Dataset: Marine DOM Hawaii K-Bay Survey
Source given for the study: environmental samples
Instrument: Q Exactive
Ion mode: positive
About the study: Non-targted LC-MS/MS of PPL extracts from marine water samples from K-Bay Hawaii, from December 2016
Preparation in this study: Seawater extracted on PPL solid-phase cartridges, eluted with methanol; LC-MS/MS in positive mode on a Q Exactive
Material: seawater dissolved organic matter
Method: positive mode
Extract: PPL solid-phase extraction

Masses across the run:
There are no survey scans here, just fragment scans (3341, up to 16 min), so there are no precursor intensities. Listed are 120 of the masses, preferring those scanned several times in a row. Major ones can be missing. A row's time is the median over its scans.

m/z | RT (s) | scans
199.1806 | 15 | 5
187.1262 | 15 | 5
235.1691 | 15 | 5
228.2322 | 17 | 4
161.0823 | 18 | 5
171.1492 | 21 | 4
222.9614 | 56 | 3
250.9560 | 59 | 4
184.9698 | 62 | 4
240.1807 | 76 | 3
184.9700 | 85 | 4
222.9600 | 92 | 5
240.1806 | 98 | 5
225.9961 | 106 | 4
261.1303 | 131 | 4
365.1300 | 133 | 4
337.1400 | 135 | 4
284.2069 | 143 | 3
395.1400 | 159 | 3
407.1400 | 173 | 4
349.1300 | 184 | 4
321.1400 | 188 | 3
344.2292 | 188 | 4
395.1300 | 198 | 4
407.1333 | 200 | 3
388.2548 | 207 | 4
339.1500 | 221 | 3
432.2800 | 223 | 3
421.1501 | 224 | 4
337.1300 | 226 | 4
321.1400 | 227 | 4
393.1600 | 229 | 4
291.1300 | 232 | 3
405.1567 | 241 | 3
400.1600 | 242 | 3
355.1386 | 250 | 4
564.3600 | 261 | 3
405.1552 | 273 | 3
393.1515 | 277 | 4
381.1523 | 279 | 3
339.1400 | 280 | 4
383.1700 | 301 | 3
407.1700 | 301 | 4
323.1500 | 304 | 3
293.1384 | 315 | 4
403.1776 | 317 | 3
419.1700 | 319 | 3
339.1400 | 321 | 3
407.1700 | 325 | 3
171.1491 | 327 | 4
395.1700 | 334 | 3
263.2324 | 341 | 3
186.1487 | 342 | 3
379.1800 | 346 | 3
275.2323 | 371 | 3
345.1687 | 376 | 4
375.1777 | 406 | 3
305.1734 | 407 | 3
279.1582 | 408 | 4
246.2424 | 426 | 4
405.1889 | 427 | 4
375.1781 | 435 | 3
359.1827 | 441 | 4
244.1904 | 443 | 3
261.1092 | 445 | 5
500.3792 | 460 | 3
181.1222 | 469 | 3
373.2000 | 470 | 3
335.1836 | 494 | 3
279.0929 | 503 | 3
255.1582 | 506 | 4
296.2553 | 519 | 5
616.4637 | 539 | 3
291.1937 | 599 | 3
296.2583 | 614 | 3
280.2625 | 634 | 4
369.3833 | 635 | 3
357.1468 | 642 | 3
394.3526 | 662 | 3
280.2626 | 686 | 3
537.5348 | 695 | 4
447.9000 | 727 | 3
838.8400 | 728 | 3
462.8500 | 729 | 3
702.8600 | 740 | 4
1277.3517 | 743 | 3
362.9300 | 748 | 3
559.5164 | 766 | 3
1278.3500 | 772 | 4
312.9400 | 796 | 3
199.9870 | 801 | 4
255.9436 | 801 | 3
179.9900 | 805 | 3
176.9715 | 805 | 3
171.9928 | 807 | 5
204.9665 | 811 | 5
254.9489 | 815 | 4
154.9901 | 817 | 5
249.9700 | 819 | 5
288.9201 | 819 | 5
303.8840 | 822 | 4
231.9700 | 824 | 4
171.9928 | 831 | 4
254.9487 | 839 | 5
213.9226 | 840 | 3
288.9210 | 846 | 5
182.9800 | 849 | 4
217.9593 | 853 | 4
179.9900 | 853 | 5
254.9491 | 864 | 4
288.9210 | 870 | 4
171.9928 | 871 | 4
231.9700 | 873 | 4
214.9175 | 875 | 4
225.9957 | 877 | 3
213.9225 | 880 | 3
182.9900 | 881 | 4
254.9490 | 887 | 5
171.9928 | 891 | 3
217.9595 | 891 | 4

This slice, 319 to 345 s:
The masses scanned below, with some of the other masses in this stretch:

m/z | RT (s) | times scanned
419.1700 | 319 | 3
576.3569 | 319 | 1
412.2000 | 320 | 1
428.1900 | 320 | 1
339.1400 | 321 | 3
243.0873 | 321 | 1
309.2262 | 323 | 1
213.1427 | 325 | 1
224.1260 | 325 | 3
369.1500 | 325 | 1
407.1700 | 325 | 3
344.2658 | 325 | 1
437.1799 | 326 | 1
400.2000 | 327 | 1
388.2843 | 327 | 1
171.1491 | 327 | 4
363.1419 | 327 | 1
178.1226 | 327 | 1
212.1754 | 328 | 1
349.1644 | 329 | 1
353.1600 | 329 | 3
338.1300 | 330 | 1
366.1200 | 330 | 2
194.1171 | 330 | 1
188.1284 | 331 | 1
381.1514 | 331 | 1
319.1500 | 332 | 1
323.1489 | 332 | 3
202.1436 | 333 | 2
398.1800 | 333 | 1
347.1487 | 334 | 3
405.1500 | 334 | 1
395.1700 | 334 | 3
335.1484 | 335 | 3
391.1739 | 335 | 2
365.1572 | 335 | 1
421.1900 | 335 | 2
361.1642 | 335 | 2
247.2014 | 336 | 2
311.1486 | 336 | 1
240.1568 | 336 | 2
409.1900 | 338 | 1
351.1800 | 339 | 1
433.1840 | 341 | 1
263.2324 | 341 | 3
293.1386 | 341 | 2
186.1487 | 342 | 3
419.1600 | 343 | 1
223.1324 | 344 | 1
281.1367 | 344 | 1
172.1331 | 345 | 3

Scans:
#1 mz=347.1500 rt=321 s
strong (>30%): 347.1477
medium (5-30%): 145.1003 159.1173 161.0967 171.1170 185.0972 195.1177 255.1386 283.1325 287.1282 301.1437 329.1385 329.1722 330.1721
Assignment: C19H23O6+; most likely C19H22O6 as [M+H]+. No structure assigned.
Peak assignments: m/z 347.1477 precursor; m/z 329.1385 C19H21O5+ loss of H2O; m/z 301.1437 C18H21O4+ loss of CH2O2; m/z 287.1282 C17H19O4+ loss of C2H4O2; m/z 283.1325 C18H19O3+ loss of CH2O2 + H2O; m/z 255.1386 C17H19O2+ loss of C2H4O4; m/z 195.1177 C15H15+; m/z 185.0972 C13H13O+; m/z 171.1170 C13H15+; m/z 161.0967 C11H13O+; m/z 159.1173 C12H15+; m/z 145.1003 C11H13+

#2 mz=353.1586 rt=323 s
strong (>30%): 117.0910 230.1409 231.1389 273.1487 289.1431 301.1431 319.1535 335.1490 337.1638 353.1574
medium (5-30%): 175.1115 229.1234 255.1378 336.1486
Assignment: Reads as calcium adduct ion (CaC12H29N2O7+).

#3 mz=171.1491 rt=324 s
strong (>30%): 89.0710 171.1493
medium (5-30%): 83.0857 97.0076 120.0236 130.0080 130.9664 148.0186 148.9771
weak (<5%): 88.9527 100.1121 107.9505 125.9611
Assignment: C9H19N2O+; most likely C9H18N2O as [M+H]+. No structure assigned. This scan alone may not settle the call.
Ranked candidates for C9H18N2O [M+H]+: 16% 2-amino-N-cyclohexylpropanamide, CC(N)C(=O)NC1CCCCC1; 6% 1-Cyclohexyl-3-ethylurea, CCNC(=O)NC1CCCCC1; 78% none of these
Peak assignments: m/z 171.1493 precursor; m/z 100.1121 C6H14N+ loss of C3H5NO; m/z 89.0710 C3H9N2O+ loss of C6H10; m/z 83.0857 C6H11+ loss of C3H8N2O

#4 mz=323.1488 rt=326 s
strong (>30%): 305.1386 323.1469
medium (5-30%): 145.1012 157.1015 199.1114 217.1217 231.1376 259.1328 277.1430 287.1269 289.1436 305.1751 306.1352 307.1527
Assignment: C17H23O6+; most likely C17H22O6 as [M+H]+. No structure assigned.
Peak assignments: m/z 323.1469 precursor; m/z 305.1386 C17H21O5+ loss of H2O; m/z 287.1269 C17H19O4+ loss of 2 H2O; m/z 277.1430 C16H21O4+ loss of CH2O2; m/z 259.1328 C16H19O3+ loss of CH2O2 + H2O; m/z 231.1376 C15H19O2+ loss of C2H4O4; m/z 217.1217 C14H17O2+; m/z 199.1114 C14H15O+; m/z 157.1015 C12H13+; m/z 145.1012 C11H13+

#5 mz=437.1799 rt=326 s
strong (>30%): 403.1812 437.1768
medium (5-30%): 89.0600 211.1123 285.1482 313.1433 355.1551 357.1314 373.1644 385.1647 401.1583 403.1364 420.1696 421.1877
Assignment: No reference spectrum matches. No confident formula. Mass differences fit 2 H2O to 401.1583, CH2O2 + H2O to 373.1644. Fragments with one fitting formula: 89.0600 C4H9O2+.

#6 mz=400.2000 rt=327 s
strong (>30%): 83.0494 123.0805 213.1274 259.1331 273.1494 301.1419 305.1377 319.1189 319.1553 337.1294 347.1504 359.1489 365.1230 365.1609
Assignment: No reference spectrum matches. No confident formula.

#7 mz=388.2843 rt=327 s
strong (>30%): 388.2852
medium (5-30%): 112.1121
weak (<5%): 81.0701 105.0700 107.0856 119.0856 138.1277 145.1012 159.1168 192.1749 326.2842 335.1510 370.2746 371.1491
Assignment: C24H38NO3+; most likely C24H37NO3 as [M+H]+. No structure assigned.
Peak assignments: m/z 388.2852 precursor; m/z 370.2746 C24H36NO2+ loss of H2O; m/z 326.2842 C23H36N+ loss of CH2O3; m/z 192.1749 C13H22N+; m/z 159.1168 C12H15+; m/z 145.1012 C11H13+; m/z 138.1277 C9H16N+; m/z 119.0856 C9H11+; m/z 112.1121 C7H14N+; m/z 107.0856 C8H11+; m/z 105.0700 C8H9+; m/z 81.0701 C6H9+

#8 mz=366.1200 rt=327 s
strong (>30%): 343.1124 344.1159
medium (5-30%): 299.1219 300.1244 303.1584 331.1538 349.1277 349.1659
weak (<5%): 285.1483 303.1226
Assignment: Likely metal adduct ion.

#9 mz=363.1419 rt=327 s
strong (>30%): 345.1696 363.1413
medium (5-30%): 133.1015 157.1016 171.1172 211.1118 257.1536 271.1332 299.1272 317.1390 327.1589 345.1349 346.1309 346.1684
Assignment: C19H23O7+; most likely C19H22O7 as [M+H]+. No structure assigned. This scan alone may not settle the call.
Peak assignments: m/z 363.1413 precursor; m/z 345.1349 C19H21O6+ loss of H2O; m/z 317.1390 C18H21O5+ loss of CH2O2; m/z 299.1272 C18H19O4+ loss of CH2O2 + H2O; m/z 271.1332 C17H19O3+ loss of C2H4O4; m/z 257.1536 C17H21O2+; m/z 211.1118 C15H15O+; m/z 171.1172 C13H15+; m/z 157.1016 C12H13+; m/z 133.1015 C10H13+

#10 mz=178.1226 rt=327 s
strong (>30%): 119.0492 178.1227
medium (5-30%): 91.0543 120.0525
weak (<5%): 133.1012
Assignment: Ion formula C11H16NO+; adduct and structure open.
Peak assignments: m/z 178.1227 precursor; m/z 133.1012 C10H13+ loss of CH3NO; m/z 119.0492 C8H7O+ loss of C3H9N; m/z 91.0543 C7H7+ loss of C4H9NO

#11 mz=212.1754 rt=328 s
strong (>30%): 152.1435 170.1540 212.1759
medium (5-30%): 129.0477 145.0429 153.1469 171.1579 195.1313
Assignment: C11H22N3O+; most likely C11H21N3O as [M+H]+. No structure assigned. This scan alone may not settle the call.
Peak assignments: m/z 212.1759 precursor; m/z 170.1540 C10H20NO+ loss of CH2N2; m/z 152.1435 C10H18N+ loss of CH4N2O

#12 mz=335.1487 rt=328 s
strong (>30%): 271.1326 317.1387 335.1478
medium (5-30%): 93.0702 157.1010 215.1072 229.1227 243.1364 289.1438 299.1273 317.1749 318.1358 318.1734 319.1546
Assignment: Ion formula C18H23O6+; adduct and structure open.
Peak assignments: m/z 335.1478 precursor; m/z 317.1387 C18H21O5+ loss of H2O; m/z 299.1273 C18H19O4+ loss of 2 H2O; m/z 289.1438 C17H21O4+ loss of CH2O2; m/z 271.1326 C17H19O3+ loss of CH2O2 + H2O; m/z 243.1364 C16H19O2+ loss of C2H4O4; m/z 229.1227 C15H17O2+; m/z 215.1072 C14H15O2+; m/z 157.1010 C12H13+; m/z 93.0702 C7H9+

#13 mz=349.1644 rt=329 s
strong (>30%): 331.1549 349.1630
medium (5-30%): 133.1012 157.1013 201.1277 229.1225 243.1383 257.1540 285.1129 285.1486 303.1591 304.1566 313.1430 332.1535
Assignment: C19H25O6+; most likely C19H24O6 as [M+H]+. No structure assigned.
Peak assignments: m/z 349.1630 precursor; m/z 331.1549 C19H23O5+ loss of H2O; m/z 313.1430 C19H21O4+ loss of 2 H2O; m/z 303.1591 C18H23O4+ loss of CH2O2; m/z 285.1486 C18H21O3+ loss of CH2O2 + H2O; m/z 285.1129 C17H17O4+; m/z 257.1540 C17H21O2+ loss of C2H4O4; m/z 243.1383 C16H19O2+; m/z 229.1225 C15H17O2+; m/z 201.1277 C14H17O+; m/z 157.1013 C12H13+; m/z 133.1012 C10H13+

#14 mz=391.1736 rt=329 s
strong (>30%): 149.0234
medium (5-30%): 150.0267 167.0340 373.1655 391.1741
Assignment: Ion formula C21H27O7+; adduct and structure open. This scan alone may not settle the call.
Ranked candidates for C21H26O7 [M+H]+: 20% Salvinorin B, COC(=O)C1CC(O)C(=O)C2C1(C)CCC1C(=O)OC(c3ccoc3)CC12C; 8% C=C1CC23CC1(O)CCC2C12C=COC(O1)C(C)(C(=O)OC)C2C3C(=O)OC; 5% CCOC(=O)C1CC(O)CC2C1C1CC3(OC(c4ccoc4)CC23C)C(=O)O1; 67% none of these
Peak assignments: m/z 391.1741 precursor; m/z 373.1655 C21H25O6+ loss of H2O; m/z 167.0340 C8H7O4+; m/z 149.0234 C8H5O3+

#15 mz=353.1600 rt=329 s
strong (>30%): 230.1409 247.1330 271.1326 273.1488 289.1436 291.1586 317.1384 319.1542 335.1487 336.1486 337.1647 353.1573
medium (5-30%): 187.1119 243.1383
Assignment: Reads as calcium adduct ion (CaC12H29N2O7+).

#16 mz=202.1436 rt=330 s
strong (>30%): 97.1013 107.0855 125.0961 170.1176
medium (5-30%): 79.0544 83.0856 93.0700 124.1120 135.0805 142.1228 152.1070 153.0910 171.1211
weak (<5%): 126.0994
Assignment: C10H20NO3+; most likely C10H19NO3 as [M+H]+. No structure assigned. Likely class: Fatty Acyls.
Ranked candidates for C10H19NO3 [M+H]+: 42% methyl 9-amino-9-oxononanoate, COC(=O)CCCCCCCC(N)=O; 3% 10-amino-10-oxodecanoic acid, NC(=O)CCCCCCCCC(=O)O; 3% 8-amino-3,6-dimethyl-8-oxooctanoic acid, CC(CCC(C)CC(=O)O)CC(N)=O; 52% none of these
Peak assignments: m/z 170.1176 C9H16NO2+ loss of CH4O; m/z 153.0910 C9H13O2+; m/z 152.1070 C9H14NO+; m/z 142.1228 C8H16NO+ loss of C2H4O2; m/z 135.0805 C9H11O+; m/z 125.0961 C8H13O+ loss of C2H7NO2; m/z 124.1120 C8H14N+ loss of C2H6O3; m/z 107.0855 C8H11+; m/z 97.1013 C7H13+; m/z 93.0700 C7H9+; m/z 83.0856 C6H11+; m/z 79.0544 C6H7+

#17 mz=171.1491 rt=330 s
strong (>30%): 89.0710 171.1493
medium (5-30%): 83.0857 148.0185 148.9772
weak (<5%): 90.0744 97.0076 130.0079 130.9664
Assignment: C9H19N2O+; most likely C9H18N2O as [M+H]+. No structure assigned. This scan alone may not settle the call.
Peak assignments: m/z 171.1493 precursor; m/z 89.0710 C3H9N2O+ loss of C6H10; m/z 83.0857 C6H11+ loss of C3H8N2O

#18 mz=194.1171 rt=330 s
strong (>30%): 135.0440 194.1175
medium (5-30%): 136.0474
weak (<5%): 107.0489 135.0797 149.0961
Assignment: Ion formula C11H16NO2+; adduct and structure open.
Peak assignments: m/z 194.1175 precursor; m/z 149.0961 C10H13O+ loss of CH3NO; m/z 135.0797 C9H11O+ loss of C2H5NO; m/z 135.0440 C8H7O2+ loss of C3H9N; m/z 107.0489 C7H7O+ loss of C4H9NO

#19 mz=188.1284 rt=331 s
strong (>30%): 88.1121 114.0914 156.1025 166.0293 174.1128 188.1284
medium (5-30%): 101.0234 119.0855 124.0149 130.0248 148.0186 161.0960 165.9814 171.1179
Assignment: C9H18NO3+; most likely C9H17NO3 as [M+H]+. No structure assigned.
Peak assignments: m/z 188.1284 precursor; m/z 174.1128 C8H16NO3+ loss of CH2; m/z 156.1025 C8H14NO2+ loss of CH4O; m/z 114.0914 C6H12NO+ loss of C3H6O2; m/z 101.0234 C4H5O3+ loss of C5H13N; m/z 88.1121 C5H14N+

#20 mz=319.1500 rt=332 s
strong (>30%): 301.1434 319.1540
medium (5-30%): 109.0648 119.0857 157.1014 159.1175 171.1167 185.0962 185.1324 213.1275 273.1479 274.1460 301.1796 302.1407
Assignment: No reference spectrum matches. No confident formula. Fragments with one fitting formula: 159.1175 C12H15+, 157.1014 C12H13+, 119.0857 C9H11+.

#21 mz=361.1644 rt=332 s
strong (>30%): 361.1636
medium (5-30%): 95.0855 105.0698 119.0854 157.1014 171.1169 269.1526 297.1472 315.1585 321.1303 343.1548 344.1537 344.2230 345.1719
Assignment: C20H25O6+; most likely C20H24O6 as [M+H]+. No structure assigned.
Peak assignments: m/z 361.1636 precursor; m/z 343.1548 C20H23O5+ loss of H2O; m/z 315.1585 C19H23O4+ loss of CH2O2; m/z 297.1472 C19H21O3+ loss of CH2O2 + H2O; m/z 269.1526 C18H21O2+ loss of C2H4O4; m/z 171.1169 C13H15+; m/z 157.1014 C12H13+; m/z 119.0854 C9H11+; m/z 105.0698 C8H9+; m/z 95.0855 C7H11+

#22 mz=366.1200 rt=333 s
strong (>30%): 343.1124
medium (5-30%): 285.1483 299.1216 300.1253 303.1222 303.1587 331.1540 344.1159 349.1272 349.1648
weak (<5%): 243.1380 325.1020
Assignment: Likely metal adduct ion.

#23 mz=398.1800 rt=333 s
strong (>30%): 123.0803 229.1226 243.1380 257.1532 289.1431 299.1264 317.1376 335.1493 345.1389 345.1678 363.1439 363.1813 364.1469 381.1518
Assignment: C19H28NO8+; most likely C19H24O8 as [M+NH4]+. No structure assigned.
Peak assignments: m/z 363.1439 C19H23O7+ loss of H2O + NH3; m/z 335.1493 C18H23O6+ loss of CH5NO2; m/z 317.1376 C18H21O5+; m/z 299.1264 C18H19O4+; m/z 289.1431 C17H21O4+; m/z 257.1532 C17H21O2+; m/z 243.1380 C16H19O2+; m/z 229.1226 C15H17O2+; m/z 123.0803 C8H11O+

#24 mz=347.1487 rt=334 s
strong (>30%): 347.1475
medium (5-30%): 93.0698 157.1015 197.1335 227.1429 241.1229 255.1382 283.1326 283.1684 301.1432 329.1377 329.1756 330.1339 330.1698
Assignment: C19H23O6+; most likely C19H22O6 as [M+H]+. No structure assigned.
Ranked candidates for C19H22O6 [M+H]+: 5% Hallolactone A, CC(C)c1oc(=O)cc2c1CC1OC(=O)C3(C)C(O)C4OC4C2(C)C13; 5% Gibberellin A29-catabolite, C=C1CC23CC1(O)CCC2C1=CC(=O)CC(C)(C(=O)O)C1C3C(=O)O; 90% none of these
Peak assignments: m/z 347.1475 precursor; m/z 329.1377 C19H21O5+ loss of H2O; m/z 301.1432 C18H21O4+ loss of CH2O2; m/z 283.1326 C18H19O3+ loss of CH2O2 + H2O; m/z 255.1382 C17H19O2+ loss of C2H4O4; m/z 241.1229 C16H17O2+; m/z 227.1429 C16H19O+; m/z 197.1335 C15H17+; m/z 157.1015 C12H13+; m/z 93.0698 C7H9+

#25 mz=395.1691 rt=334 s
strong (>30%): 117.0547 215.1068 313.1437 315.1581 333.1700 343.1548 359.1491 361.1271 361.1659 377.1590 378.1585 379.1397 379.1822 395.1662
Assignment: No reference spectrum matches. Ranked ion formulas (unconfirmed): C20H27O8+ 0.83. Top candidate: [M+H]+ of C20H26O8. Assuming C20H27O8+: peaks explained: 379.1397 C19H23O8+, 377.1590 C20H25O7+, 361.1271 C19H21O7+, 359.1491 C20H23O6+, 333.1700 C19H25O5+, 315.1581 C19H23O4+, 313.1437 C19H21O4+, 215.1068 C14H15O2+, 117.0547 C5H9O3+. Mass differences fit H2O to 377.1590, 2 H2O to 359.1491, C6H12O6 to 215.1068.

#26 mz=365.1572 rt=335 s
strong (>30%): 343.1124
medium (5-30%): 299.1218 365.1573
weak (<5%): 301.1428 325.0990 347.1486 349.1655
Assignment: C19H25O7+; most likely C19H24O7 as [M+H]+. No structure assigned. Much of the strong signal is not assigned to this ion.

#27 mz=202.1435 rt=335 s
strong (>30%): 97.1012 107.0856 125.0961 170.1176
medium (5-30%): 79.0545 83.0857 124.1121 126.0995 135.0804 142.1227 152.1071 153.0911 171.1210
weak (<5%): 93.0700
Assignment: C10H20NO3+; most likely C10H19NO3 as [M+H]+. No structure assigned. Likely class: Fatty Acyls.
Ranked candidates for C10H19NO3 [M+H]+: 42% methyl 9-amino-9-oxononanoate, COC(=O)CCCCCCCC(N)=O; 3% 10-amino-10-oxodecanoic acid, NC(=O)CCCCCCCCC(=O)O; 3% 8-amino-3,6-dimethyl-8-oxooctanoic acid, CC(CCC(C)CC(=O)O)CC(N)=O; 52% none of these
Peak assignments: m/z 170.1176 C9H16NO2+ loss of CH4O; m/z 153.0911 C9H13O2+; m/z 152.1071 C9H14NO+; m/z 142.1227 C8H16NO+ loss of C2H4O2; m/z 135.0804 C9H11O+; m/z 125.0961 C8H13O+ loss of C2H7NO2; m/z 124.1121 C8H14N+ loss of C2H6O3; m/z 107.0856 C8H11+; m/z 97.1012 C7H13+; m/z 93.0700 C7H9+; m/z 83.0857 C6H11+; m/z 79.0545 C6H7+

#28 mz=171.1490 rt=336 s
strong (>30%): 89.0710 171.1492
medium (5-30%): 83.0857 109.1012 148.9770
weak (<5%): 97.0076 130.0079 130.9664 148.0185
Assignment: C9H19N2O+; most likely C9H18N2O as [M+H]+. No structure assigned. This scan alone may not settle the call.
Peak assignments: m/z 171.1492 precursor; m/z 109.1012 C8H13+ loss of CH6N2O; m/z 89.0710 C3H9N2O+ loss of C6H10; m/z 83.0857 C6H11+ loss of C3H8N2O

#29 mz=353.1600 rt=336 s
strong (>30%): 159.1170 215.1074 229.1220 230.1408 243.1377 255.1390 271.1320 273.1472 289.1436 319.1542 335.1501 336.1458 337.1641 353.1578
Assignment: Reads as calcium adduct ion (CaC12H29N2O7+).

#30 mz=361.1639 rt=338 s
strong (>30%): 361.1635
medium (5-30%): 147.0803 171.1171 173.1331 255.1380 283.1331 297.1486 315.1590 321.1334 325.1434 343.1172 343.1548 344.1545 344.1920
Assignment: Ion formula C20H25O6+; adduct and structure open.
Peak assignments: m/z 361.1635 precursor; m/z 343.1548 C20H23O5+ loss of H2O; m/z 325.1434 C20H21O4+ loss of 2 H2O; m/z 321.1334 C17H21O6+ loss of C3H4; m/z 315.1590 C19H23O4+ loss of CH2O2; m/z 297.1486 C19H21O3+ loss of CH2O2 + H2O; m/z 283.1331 C18H19O3+ loss of C2H6O3; m/z 255.1380 C17H19O2+; m/z 173.1331 C13H17+; m/z 171.1171 C13H15+; m/z 147.0803 C10H11O+

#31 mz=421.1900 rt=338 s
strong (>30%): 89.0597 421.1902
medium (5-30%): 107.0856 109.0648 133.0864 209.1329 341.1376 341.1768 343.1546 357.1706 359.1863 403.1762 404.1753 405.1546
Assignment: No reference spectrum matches. Ranked ion formulas (unconfirmed): C21H30N2O5P+ 0.17. Fragments with one fitting formula: 133.0864 C6H13O3+, 107.0856 C8H11+, 89.0597 C4H9O2+.

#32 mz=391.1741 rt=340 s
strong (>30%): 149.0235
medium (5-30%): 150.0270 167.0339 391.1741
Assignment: Ion formula C21H27O7+; adduct and structure open. This scan alone may not settle the call.
Peak assignments: m/z 391.1741 precursor; m/z 167.0339 C8H7O4+; m/z 149.0235 C8H5O3+

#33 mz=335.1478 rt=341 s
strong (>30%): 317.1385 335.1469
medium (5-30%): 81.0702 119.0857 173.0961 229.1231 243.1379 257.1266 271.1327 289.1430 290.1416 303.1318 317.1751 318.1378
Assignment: C18H23O6+; most likely C18H22O6 as [M+H]+. No structure assigned.
Peak assignments: m/z 335.1469 precursor; m/z 317.1385 C18H21O5+ loss of H2O; m/z 289.1430 C17H21O4+ loss of CH2O2; m/z 271.1327 C17H19O3+ loss of CH2O2 + H2O; m/z 243.1379 C16H19O2+ loss of C2H4O4; m/z 229.1231 C15H17O2+; m/z 173.0961 C12H13O+; m/z 119.0857 C9H11+; m/z 81.0702 C6H9+

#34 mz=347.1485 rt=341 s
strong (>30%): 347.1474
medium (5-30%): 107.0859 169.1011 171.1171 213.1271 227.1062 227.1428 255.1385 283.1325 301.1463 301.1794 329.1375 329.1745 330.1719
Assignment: C19H23O6+; most likely C19H22O6 as [M+H]+. No structure assigned.
Peak assignments: m/z 347.1474 precursor; m/z 329.1375 C19H21O5+ loss of H2O; m/z 283.1325 C18H19O3+ loss of CH2O2 + H2O; m/z 255.1385 C17H19O2+ loss of C2H4O4; m/z 227.1428 C16H19O+; m/z 227.1062 C15H15O2+; m/z 213.1271 C15H17O+; m/z 171.1171 C13H15+; m/z 169.1011 C13H13+; m/z 107.0859 C8H11+

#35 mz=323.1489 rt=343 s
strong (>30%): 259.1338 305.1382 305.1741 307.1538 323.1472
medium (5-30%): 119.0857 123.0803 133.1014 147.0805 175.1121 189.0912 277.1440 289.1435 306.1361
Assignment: C17H23O6+; most likely C17H22O6 as [M+H]+. No structure assigned.
Ranked candidates for C17H22O6 [M+H]+: 7% CC1CC2OC(=O)C3(C)C2C(OC3(C)O)C2(C)C(=O)C3OC3C12; 6% CC1CCC23C4C(=O)OC2(OC2OC(=O)C4C2(C)C3(C)C)C1O; 5% CC(C=CC1(O)C(C)=C(CC(=O)O)C(=O)CC1(C)C)=CC(=O)O; 4% Manginoid F, CC12CC34CC5(OC3(O1)C1(O)COC(C1)C4=O)C2CCC5(C)O; 78% none of these
Peak assignments: m/z 323.1472 precursor; m/z 305.1382 C17H21O5+ loss of H2O; m/z 277.1440 C16H21O4+ loss of CH2O2; m/z 259.1338 C16H19O3+ loss of CH2O2 + H2O; m/z 189.0912 C12H13O2+; m/z 175.1121 C12H15O+; m/z 147.0805 C10H11O+; m/z 133.1014 C10H13+; m/z 123.0803 C8H11O+; m/z 119.0857 C9H11+

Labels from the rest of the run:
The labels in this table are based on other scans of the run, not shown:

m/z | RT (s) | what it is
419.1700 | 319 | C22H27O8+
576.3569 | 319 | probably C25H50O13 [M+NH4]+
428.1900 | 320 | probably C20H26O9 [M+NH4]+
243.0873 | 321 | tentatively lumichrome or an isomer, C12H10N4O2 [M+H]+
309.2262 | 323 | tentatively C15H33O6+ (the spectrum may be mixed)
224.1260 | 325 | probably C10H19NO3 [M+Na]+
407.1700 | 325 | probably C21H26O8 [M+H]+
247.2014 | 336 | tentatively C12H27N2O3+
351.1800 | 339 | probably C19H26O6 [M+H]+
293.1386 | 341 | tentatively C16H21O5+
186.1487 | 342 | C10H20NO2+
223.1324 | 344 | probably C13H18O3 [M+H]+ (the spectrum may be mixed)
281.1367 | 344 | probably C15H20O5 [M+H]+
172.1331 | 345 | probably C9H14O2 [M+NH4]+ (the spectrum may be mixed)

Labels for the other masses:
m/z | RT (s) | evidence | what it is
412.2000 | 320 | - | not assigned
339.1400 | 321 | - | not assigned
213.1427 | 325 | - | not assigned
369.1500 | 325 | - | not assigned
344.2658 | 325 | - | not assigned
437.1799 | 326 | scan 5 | not assigned
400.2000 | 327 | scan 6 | not assigned
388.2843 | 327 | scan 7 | probably C24H37NO3 [M+H]+
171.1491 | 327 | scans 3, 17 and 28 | probably C9H18N2O [M+H]+
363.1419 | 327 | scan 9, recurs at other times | probably C19H22O7 [M+H]+ (perhaps background, or a peak's tail)
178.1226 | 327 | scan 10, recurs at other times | C11H16NO+ (perhaps background, or a peak's tail)
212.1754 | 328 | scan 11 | probably C11H21N3O [M+H]+
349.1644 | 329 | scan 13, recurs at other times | probably C19H24O6 [M+H]+ (perhaps background, or a peak's tail)
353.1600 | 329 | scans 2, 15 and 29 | probably a calcium adduct ion
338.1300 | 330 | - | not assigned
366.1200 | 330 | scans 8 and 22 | probably a metal adduct ion
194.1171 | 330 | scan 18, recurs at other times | C11H16NO2+ (perhaps background, or a peak's tail)
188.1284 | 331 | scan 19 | probably C9H17NO3 [M+H]+
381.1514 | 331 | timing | probably [M+H]+ of the molecule that gives 398.1800 (C19H24O8)
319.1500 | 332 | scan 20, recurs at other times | not assigned (perhaps background, or a peak's tail)
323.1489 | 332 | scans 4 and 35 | probably C17H22O6 [M+H]+
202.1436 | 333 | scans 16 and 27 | probably C10H19NO3 [M+H]+
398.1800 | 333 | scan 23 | probably C19H24O8 [M+NH4]+
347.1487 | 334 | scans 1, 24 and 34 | probably C19H22O6 [M+H]+
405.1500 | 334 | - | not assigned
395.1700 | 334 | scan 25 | not assigned
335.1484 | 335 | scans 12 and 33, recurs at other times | probably C18H22O6 [M+H]+ (perhaps background, or a peak's tail)
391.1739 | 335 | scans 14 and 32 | probably C21H27O7+
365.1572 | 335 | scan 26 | probably C19H24O7 [M+H]+ (the spectrum may be mixed)
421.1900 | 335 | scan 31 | not assigned
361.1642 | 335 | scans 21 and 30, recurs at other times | probably C20H24O6 [M+H]+ (perhaps background, or a peak's tail)
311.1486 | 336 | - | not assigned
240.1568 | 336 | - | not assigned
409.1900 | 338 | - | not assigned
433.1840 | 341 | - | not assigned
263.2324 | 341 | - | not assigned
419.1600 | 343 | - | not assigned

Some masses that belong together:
- At 333 s, 2 masses probably come from one molecule, C19H24O8: 398.1800 [M+NH4]+ and 381.1514 [M+H]+.